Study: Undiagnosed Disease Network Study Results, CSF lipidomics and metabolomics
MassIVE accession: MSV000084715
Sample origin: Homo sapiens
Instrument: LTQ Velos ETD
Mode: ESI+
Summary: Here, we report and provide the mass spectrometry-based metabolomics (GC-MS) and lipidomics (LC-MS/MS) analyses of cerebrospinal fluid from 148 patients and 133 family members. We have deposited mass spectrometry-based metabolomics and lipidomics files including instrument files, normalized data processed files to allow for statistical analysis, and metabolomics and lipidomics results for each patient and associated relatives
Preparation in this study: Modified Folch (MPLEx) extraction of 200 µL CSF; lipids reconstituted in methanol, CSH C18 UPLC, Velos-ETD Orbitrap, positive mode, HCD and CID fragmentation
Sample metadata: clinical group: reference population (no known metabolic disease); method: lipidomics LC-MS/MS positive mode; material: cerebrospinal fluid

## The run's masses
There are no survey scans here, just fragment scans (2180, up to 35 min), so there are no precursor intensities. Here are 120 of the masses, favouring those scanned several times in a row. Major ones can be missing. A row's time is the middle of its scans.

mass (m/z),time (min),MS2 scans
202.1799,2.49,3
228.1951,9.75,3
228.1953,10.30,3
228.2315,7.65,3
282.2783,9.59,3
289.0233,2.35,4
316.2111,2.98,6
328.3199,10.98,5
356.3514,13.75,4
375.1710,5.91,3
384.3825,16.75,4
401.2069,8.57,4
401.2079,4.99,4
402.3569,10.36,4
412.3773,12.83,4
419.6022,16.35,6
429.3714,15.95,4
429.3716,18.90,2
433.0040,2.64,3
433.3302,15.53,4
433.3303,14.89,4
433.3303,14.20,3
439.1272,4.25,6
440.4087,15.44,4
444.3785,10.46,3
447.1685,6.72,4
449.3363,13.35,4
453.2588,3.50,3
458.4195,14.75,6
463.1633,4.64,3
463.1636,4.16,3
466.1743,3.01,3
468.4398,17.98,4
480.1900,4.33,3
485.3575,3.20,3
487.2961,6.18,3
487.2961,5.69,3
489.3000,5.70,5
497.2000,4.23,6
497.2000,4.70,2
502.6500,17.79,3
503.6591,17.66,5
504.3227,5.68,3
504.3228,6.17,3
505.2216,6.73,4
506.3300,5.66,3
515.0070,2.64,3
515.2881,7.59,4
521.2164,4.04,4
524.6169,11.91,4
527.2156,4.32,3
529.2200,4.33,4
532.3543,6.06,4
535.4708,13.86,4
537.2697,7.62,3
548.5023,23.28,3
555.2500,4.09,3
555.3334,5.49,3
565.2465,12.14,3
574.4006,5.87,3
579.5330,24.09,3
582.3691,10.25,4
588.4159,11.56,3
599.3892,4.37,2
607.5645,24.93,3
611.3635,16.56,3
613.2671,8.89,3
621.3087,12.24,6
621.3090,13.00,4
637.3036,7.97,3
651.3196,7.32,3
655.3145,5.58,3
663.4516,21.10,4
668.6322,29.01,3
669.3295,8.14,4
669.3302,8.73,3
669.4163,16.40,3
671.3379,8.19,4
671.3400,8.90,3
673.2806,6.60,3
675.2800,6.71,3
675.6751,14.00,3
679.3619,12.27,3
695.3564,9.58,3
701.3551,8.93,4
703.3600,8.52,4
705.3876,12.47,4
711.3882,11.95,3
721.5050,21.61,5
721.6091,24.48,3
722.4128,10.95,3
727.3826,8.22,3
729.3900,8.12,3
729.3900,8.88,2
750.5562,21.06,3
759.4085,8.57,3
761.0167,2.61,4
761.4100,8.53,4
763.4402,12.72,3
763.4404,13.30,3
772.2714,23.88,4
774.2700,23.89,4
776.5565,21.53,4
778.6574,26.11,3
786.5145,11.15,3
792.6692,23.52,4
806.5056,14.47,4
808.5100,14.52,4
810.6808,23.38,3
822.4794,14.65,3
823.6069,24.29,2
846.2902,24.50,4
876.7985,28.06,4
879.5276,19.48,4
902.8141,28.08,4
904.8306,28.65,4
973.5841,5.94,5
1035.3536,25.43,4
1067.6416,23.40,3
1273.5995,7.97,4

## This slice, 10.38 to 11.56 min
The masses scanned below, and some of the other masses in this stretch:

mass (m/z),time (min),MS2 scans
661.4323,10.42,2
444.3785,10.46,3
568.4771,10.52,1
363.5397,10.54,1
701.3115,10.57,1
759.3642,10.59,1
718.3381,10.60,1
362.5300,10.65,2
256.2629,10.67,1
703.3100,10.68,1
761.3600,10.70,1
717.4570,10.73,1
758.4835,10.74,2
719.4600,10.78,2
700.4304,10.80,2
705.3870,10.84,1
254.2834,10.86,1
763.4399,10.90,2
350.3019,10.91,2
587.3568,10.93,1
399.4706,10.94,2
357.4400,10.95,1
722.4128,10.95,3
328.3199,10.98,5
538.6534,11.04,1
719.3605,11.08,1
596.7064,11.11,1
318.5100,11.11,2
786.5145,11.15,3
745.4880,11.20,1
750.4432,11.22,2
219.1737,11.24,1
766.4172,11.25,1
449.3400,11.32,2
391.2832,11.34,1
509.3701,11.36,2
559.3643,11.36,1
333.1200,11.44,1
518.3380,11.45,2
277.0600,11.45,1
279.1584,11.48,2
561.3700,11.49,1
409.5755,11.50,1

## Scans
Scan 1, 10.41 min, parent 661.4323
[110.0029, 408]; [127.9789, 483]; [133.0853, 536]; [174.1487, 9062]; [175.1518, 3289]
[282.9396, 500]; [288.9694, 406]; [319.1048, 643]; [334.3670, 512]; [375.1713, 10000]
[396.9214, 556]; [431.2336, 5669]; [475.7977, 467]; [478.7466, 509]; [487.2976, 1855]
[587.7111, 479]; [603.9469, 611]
Low-mass fragments fit 174.1487 C9H20NO2+, 133.0853 C6H13O3+. No formula scored well. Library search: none.

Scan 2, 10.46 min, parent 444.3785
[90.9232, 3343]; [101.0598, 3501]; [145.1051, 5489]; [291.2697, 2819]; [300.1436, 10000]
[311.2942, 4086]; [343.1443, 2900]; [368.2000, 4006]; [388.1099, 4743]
Likely siloxane background ion. A better scan would help confirm this. (p = 0.93)

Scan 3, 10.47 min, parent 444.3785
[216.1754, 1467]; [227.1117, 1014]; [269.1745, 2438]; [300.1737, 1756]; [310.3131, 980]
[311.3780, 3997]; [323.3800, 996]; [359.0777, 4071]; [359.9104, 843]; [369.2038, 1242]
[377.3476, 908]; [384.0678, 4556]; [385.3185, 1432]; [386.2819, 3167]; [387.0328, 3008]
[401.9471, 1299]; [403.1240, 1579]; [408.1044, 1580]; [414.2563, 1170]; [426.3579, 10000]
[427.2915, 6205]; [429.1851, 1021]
Likely siloxane background ion. A better scan would help confirm this. (p = 0.93)

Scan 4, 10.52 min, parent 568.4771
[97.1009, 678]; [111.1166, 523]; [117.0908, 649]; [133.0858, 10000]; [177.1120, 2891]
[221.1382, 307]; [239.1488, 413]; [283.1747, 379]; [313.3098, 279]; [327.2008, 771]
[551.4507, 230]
Tentatively CCCCCCCCCCCCCCCCOCCOCCOCCOCCOCCOCCOCCO or a related isomer (C30H62O8, [M+NH4]+). (p = 0.64).
Peaks: 97.1009: C7H13+; 111.1166: C8H15+; 117.0908: C6H13O2+; 239.1488: C10H23O6+; 327.2008: C14H31O8+

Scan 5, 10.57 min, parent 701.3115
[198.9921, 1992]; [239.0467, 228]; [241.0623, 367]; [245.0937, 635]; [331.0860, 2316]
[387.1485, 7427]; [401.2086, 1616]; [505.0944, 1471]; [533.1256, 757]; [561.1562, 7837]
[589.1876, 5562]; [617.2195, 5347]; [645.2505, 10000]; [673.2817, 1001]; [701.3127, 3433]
Mass differences fit C2H4 to 673.2817, C4H8 to 645.2505. Ranked ion formulas (unconfirmed): C35H50NaO13+, score 0.23. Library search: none.

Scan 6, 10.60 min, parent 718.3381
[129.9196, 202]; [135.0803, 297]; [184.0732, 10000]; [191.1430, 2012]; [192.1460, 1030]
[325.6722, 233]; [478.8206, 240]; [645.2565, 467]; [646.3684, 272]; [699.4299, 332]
Ranked ion formulas (unconfirmed): C35H53NNaO13+, score 0.21. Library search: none.

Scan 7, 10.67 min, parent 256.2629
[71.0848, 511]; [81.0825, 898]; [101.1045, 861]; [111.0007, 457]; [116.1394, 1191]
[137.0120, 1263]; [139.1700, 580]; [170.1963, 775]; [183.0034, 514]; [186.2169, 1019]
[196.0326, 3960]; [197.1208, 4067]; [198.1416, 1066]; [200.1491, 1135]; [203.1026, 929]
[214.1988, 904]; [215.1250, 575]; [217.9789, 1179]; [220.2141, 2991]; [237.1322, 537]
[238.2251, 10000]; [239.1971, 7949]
Ion formula probably C16H34NO+. A better scan would help confirm this. Much of the strong signal is not assigned to this ion.

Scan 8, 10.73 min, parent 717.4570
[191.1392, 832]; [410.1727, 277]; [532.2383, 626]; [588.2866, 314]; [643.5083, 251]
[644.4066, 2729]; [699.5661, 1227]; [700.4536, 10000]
[M+NH4]+ of C42H57N3O6, probably Antioxidant TH-1790, Cc1cc(C(C)(C)C)c(O)c(C)c1Cn1c(=O)n(Cc2c(C)cc(C(C)(C)C)c(O)c2C)c(=O)n(Cc2c(C)cc(C(C)(C)C)c(O)c2C)c1=O. A better scan would help confirm this. (p = 0.76).
Peaks: 191.1392: C8H19N2O3+; 700.4536: C42H60N4O5+•
Possible structures for C42H57N3O6 [M+NH4]+ (probability): Antioxidant TH-1790, Cc1cc(C(C)(C)C)c(O)c(C)c1Cn1c(=O)n(Cc2c(C)cc(C(C)(C)C)c(O)c2C)c(=O)n(Cc2c(C)cc(C(C)(C)C)c(O)c2C)c1=O, p=76%; not listed, p=24%

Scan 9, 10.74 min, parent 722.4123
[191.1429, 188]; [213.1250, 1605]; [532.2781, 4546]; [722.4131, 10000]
Tentatively Antioxidant TH-1790, Cc1cc(C(C)(C)C)c(O)c(C)c1Cn1c(=O)n(Cc2c(C)cc(C(C)(C)C)c(O)c2C)c(=O)n(Cc2c(C)cc(C(C)(C)C)c(O)c2C)c1=O (C42H57N3O6, [M+Na]+). (p = 0.57).
Peaks: 191.1429: C13H19O+; 213.1250: C13H18NaO+; 532.2781: C29H39N3NaO5+; 722.4131: C42H57N3NaO6+ precursor
Possible structures for C42H57N3O6 [M+Na]+ (probability): Antioxidant TH-1790, Cc1cc(C(C)(C)C)c(O)c(C)c1Cn1c(=O)n(Cc2c(C)cc(C(C)(C)C)c(O)c2C)c(=O)n(Cc2c(C)cc(C(C)(C)C)c(O)c2C)c1=O, p=57%; CCc1cc(Cn2c(=O)n(Cc3cc(CC)c(O)c(C(C)(C)C)c3)c(=O)n(Cc3cc(CC)c(O)c(C(C)(C)C)c3)c2=O)cc(C(C)(C)C)c1O, p=4%; CC(C)c1cc(Cn2c(=O)n(Cc3cc(C(C)C)c(O)c(C(C)C)c3)c(=O)n(Cc3cc(C(C)C)c(O)c(C(C)C)c3)c2=O)cc(C(C)C)c1O, p=4%; not listed, p=35%

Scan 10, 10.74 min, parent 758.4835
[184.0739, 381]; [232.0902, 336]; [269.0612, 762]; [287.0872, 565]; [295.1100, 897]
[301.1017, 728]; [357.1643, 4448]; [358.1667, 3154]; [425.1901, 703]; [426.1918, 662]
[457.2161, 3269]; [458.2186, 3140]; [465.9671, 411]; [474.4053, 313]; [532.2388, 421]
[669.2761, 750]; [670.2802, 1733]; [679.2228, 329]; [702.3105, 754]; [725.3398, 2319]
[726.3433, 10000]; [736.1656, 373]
Ion formula probably C44H64N5O6+. This ion alone may not settle the call.

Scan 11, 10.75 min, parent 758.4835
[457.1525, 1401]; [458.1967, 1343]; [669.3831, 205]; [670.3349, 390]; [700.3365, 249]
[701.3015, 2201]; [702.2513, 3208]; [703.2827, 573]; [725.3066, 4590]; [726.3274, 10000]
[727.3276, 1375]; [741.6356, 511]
Ion formula probably C44H64N5O6+. This ion alone may not settle the call. Much of the strong signal is not assigned to this ion.

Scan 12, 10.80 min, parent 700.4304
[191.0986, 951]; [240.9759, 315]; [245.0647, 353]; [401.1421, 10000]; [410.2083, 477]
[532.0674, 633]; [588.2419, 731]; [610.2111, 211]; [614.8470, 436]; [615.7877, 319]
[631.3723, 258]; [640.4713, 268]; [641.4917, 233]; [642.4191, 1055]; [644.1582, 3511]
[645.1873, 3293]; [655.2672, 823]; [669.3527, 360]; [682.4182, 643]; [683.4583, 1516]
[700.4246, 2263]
Ion formula probably C42H58N3O6+. This ion alone may not settle the call.

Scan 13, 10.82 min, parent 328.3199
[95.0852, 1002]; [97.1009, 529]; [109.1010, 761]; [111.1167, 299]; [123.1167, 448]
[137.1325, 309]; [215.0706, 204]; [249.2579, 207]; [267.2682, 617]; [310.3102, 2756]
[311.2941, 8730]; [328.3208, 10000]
Likely NAE 18:0, CCCCCCCCCCCCCCCCCC(=O)NCCO or a close isomer (C20H41NO2, [M+H]+). (p = 0.70).
Peaks: 95.0852: C7H11+; 97.1009: C7H13+; 109.1010: C8H13+; 123.1167: C9H15+; 267.2682: C18H35O+ (C2H7NO lost); 310.3102: C20H40NO+ (H2O lost); 311.2941: C20H39O2+ (NH3 lost); 328.3208: C20H42NO2+ precursor

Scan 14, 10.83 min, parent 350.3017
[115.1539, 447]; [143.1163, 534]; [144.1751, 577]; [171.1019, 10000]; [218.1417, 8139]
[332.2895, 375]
Comes out with scan 13, and the two masses fit one molecule, C20H41NO2, as [M+H]+ there and [M+Na]+ here. The ion is then C20H41NNaO2+.

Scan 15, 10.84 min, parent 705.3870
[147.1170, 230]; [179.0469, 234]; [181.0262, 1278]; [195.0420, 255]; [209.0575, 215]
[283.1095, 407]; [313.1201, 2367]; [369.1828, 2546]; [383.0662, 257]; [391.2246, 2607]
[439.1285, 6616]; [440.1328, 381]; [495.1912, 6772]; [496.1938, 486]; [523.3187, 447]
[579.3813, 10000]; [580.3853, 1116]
Ion formula probably C42H54N2NaO6+. This ion alone may not settle the call. (p = 0.51).
Peaks: 181.0262: C10H6NaO2+; 283.1095: C19H16NaO+; 313.1201: C20H18NaO2+; 369.1828: C24H26NaO2+; 391.2246: C24H32NaO3+; 439.1285: C26H19N2O5+; 495.1912: C30H27N2O5+

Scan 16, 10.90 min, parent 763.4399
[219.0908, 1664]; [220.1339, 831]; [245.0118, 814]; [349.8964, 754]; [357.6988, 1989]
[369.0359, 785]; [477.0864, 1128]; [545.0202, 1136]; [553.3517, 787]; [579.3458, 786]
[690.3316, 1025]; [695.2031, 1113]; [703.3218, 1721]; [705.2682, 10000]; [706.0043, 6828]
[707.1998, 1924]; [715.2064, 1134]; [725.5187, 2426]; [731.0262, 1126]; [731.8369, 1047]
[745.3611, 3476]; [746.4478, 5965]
Ion formula probably C44H60N4NaO6+. This ion alone may not settle the call.

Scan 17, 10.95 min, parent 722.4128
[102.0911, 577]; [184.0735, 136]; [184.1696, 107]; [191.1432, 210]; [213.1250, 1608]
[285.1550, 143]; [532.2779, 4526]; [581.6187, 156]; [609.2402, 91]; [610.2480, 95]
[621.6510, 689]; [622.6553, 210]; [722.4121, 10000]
Tentatively Antioxidant TH-1790, Cc1cc(C(C)(C)C)c(O)c(C)c1Cn1c(=O)n(Cc2c(C)cc(C(C)(C)C)c(O)c2C)c(=O)n(Cc2c(C)cc(C(C)(C)C)c(O)c2C)c1=O (C42H57N3O6, [M+Na]+). (p = 0.55).
Peaks: 102.0911: C5H12NO+; 191.1432: C13H19O+; 213.1250: C13H18NaO+; 532.2779: C29H39N3NaO5+; 722.4121: C42H57N3NaO6+ precursor
Possible structures for C42H57N3O6 [M+Na]+ (probability): Antioxidant TH-1790, Cc1cc(C(C)(C)C)c(O)c(C)c1Cn1c(=O)n(Cc2c(C)cc(C(C)(C)C)c(O)c2C)c(=O)n(Cc2c(C)cc(C(C)(C)C)c(O)c2C)c1=O, p=55%; CCc1cc(Cn2c(=O)n(Cc3cc(CC)c(O)c(C(C)(C)C)c3)c(=O)n(Cc3cc(CC)c(O)c(C(C)(C)C)c3)c2=O)cc(C(C)(C)C)c1O, p=4%; CC(C)c1cc(Cn2c(=O)n(Cc3cc(C(C)C)c(O)c(C(C)C)c3)c(=O)n(Cc3cc(C(C)C)c(O)c(C(C)C)c3)c2=O)cc(C(C)C)c1O, p=4%; not listed, p=37%

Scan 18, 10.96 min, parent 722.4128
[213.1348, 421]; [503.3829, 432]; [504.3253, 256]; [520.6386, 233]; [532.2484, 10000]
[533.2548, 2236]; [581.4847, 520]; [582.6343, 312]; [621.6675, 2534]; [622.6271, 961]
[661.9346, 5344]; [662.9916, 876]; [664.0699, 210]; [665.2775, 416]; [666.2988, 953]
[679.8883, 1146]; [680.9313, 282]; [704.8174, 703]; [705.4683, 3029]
Ion formula probably C42H57N3NaO6+. A better scan would help confirm this.

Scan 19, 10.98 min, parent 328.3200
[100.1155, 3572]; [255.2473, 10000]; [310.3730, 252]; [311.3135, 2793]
Ion formula probably C20H42NO2+. Much of the strong signal is not assigned to this ion.

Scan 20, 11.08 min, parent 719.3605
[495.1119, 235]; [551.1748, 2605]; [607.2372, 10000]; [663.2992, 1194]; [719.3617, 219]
Mass differences fit C4H8 to 663.2992. Ranked ion formulas (unconfirmed): C38H55O13+, score 0.27. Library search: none.

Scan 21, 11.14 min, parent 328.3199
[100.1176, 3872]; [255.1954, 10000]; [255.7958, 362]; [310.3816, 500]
The ion is C20H42NO2+. Much of the strong signal is not assigned to this ion.

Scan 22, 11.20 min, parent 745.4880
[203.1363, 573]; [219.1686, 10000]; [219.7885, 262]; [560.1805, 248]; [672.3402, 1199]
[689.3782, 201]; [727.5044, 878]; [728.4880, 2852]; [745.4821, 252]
Ion formula probably C44H65N4O6+. This ion alone may not settle the call.

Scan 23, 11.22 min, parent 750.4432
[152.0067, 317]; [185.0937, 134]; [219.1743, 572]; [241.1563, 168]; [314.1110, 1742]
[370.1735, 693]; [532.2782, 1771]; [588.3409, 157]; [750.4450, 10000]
C44H61N3NaO6+; most likely C44H61N3O6 as [M+Na]+. No structure assigned. (p = 0.86).
Peaks: 152.0067: C3H3N3NaO3+; 185.0937: C11H14NaO+; 219.1743: C15H23O+; 241.1563: C15H22NaO+; 314.1110: C14H17N3NaO4+; 370.1735: C18H25N3NaO4+; 532.2782: C29H39N3NaO5+; 750.4450: C44H61N3NaO6+ precursor
Possible structures for C44H61N3O6 [M+Na]+ (probability): CC(C)(C)c1cc(Cn2c(=O)n(Cc3cc(C(C)(C)C)c(O)c(C(C)(C)C)c3)c(=O)n(Cc3cc(C(C)(C)C)c(O)c(C(C)(C)C)c3)c2=O)ccc1O, p=24%; CCCCc1cc(O)ccc1Cn1c(=O)n(Cc2cc(CCCC)c(O)c(CCCC)c2)c(=O)n(Cc2cc(CCCC)c(O)c(CCCC)c2)c1=O, p=3%; not listed, p=73%

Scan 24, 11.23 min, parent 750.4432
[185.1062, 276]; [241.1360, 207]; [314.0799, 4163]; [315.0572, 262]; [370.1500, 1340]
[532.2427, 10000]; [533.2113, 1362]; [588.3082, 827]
C44H61N3NaO6+; most likely C44H61N3O6 as [M+Na]+. No structure assigned. A better scan would help confirm this. (p = 0.80).
Peaks: 314.0799: C20H12NO3+; 370.1500: C18H23N2NaO5+•; 588.3082: C37H43NNaO4+
Possible structures for C44H61N3O6 [M+Na]+ (probability): CC(C)(C)c1cc(Cn2c(=O)n(Cc3cc(C(C)(C)C)c(O)c(C(C)(C)C)c3)c(=O)n(Cc3cc(C(C)(C)C)c(O)c(C(C)(C)C)c3)c2=O)ccc1O, p=17%; not listed, p=83%

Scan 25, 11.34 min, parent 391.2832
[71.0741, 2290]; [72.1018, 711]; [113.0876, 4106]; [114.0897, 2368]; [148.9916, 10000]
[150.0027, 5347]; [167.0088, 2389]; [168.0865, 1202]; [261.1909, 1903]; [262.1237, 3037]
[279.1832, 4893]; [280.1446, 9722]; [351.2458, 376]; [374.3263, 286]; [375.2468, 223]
Ion formula probably C24H39O4+. A better scan would help confirm this. Much of the strong signal is not assigned to this ion.

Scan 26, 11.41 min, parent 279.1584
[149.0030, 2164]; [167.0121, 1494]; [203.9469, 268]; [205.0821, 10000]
The ion is C16H23O4+. A better scan would help confirm this. Much of the strong signal is not assigned to this ion.

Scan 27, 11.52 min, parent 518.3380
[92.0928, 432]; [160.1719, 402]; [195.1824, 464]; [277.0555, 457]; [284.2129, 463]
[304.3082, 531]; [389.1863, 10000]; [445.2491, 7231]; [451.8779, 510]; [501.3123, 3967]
Ion formula probably C30H49NO4P+. This ion alone may not settle the call. (p = 0.74).
Peaks: 389.1863: C22H30O4P+; 445.2491: C26H38O4P+ (C4H11N lost); 501.3123: C30H46O4P+ (NH3 lost)

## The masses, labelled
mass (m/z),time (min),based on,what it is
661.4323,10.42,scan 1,unlabelled
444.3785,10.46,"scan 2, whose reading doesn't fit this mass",unlabelled
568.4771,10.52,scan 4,"tentatively CCCCCCCCCCCCCCCCOCCOCCOCCOCCOCCOCCOCCO or an isomer, C30H62O8 [M+NH4]+, usually a lab contaminant"
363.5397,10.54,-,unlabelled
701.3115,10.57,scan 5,unlabelled
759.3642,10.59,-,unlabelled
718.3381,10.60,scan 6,unlabelled
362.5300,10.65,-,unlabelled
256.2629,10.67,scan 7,tentatively C16H34NO+ (the spectrum may be mixed)
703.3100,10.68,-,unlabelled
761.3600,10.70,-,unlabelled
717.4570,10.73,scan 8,"likely Antioxidant TH-1790, C42H57N3O6 [M+NH4]+, usually a lab contaminant"
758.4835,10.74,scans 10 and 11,tentatively C44H64N5O6+
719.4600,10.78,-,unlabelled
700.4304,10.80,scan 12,tentatively C42H58N3O6+
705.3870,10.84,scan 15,tentatively C42H54N2NaO6+
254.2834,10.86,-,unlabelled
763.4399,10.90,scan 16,tentatively C44H60N4NaO6+
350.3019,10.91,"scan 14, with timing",probably [M+Na]+ of the molecule that gives 328.3199 (likely NAE 18:0 or an isomer)
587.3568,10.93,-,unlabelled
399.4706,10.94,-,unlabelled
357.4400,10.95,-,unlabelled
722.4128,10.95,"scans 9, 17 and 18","tentatively Antioxidant TH-1790, C42H57N3O6 [M+Na]+, usually a lab contaminant"
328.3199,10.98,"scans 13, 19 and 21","likely NAE 18:0 or an isomer, C20H41NO2 [M+H]+"
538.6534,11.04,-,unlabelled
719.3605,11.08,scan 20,unlabelled
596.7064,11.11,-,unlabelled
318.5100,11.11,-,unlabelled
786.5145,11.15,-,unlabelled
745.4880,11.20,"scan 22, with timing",probably [M+NH4]+ of the molecule that gives 750.4432 (C44H61N3O6)
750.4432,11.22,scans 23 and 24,probably C44H61N3O6 [M+Na]+
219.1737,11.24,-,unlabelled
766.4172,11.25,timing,probably [M+K]+ of the molecule that gives 750.4432 (C44H61N3O6)
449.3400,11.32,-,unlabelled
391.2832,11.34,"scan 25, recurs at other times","tentatively C24H39O4+ (the spectrum may be mixed) (perhaps background, or a peak's tail)"
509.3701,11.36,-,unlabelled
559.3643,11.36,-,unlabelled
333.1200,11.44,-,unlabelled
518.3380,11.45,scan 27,tentatively C30H49NO4P+
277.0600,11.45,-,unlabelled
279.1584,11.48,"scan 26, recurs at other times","probably C16H23O4+ (the spectrum may be mixed) (perhaps background, or a peak's tail)"
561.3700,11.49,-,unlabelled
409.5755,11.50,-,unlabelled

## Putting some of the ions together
- At 10.98 min, 2 masses probably come from one molecule, likely NAE 18:0 or an isomer (C20H41NO2): 328.3199 [M+H]+ and 350.3019 [M+Na]+.
- At 11.22 min, 3 masses probably come from one molecule, C44H61N3O6: 750.4432 [M+Na]+, 745.4880 [M+NH4]+ and 766.4172 [M+K]+.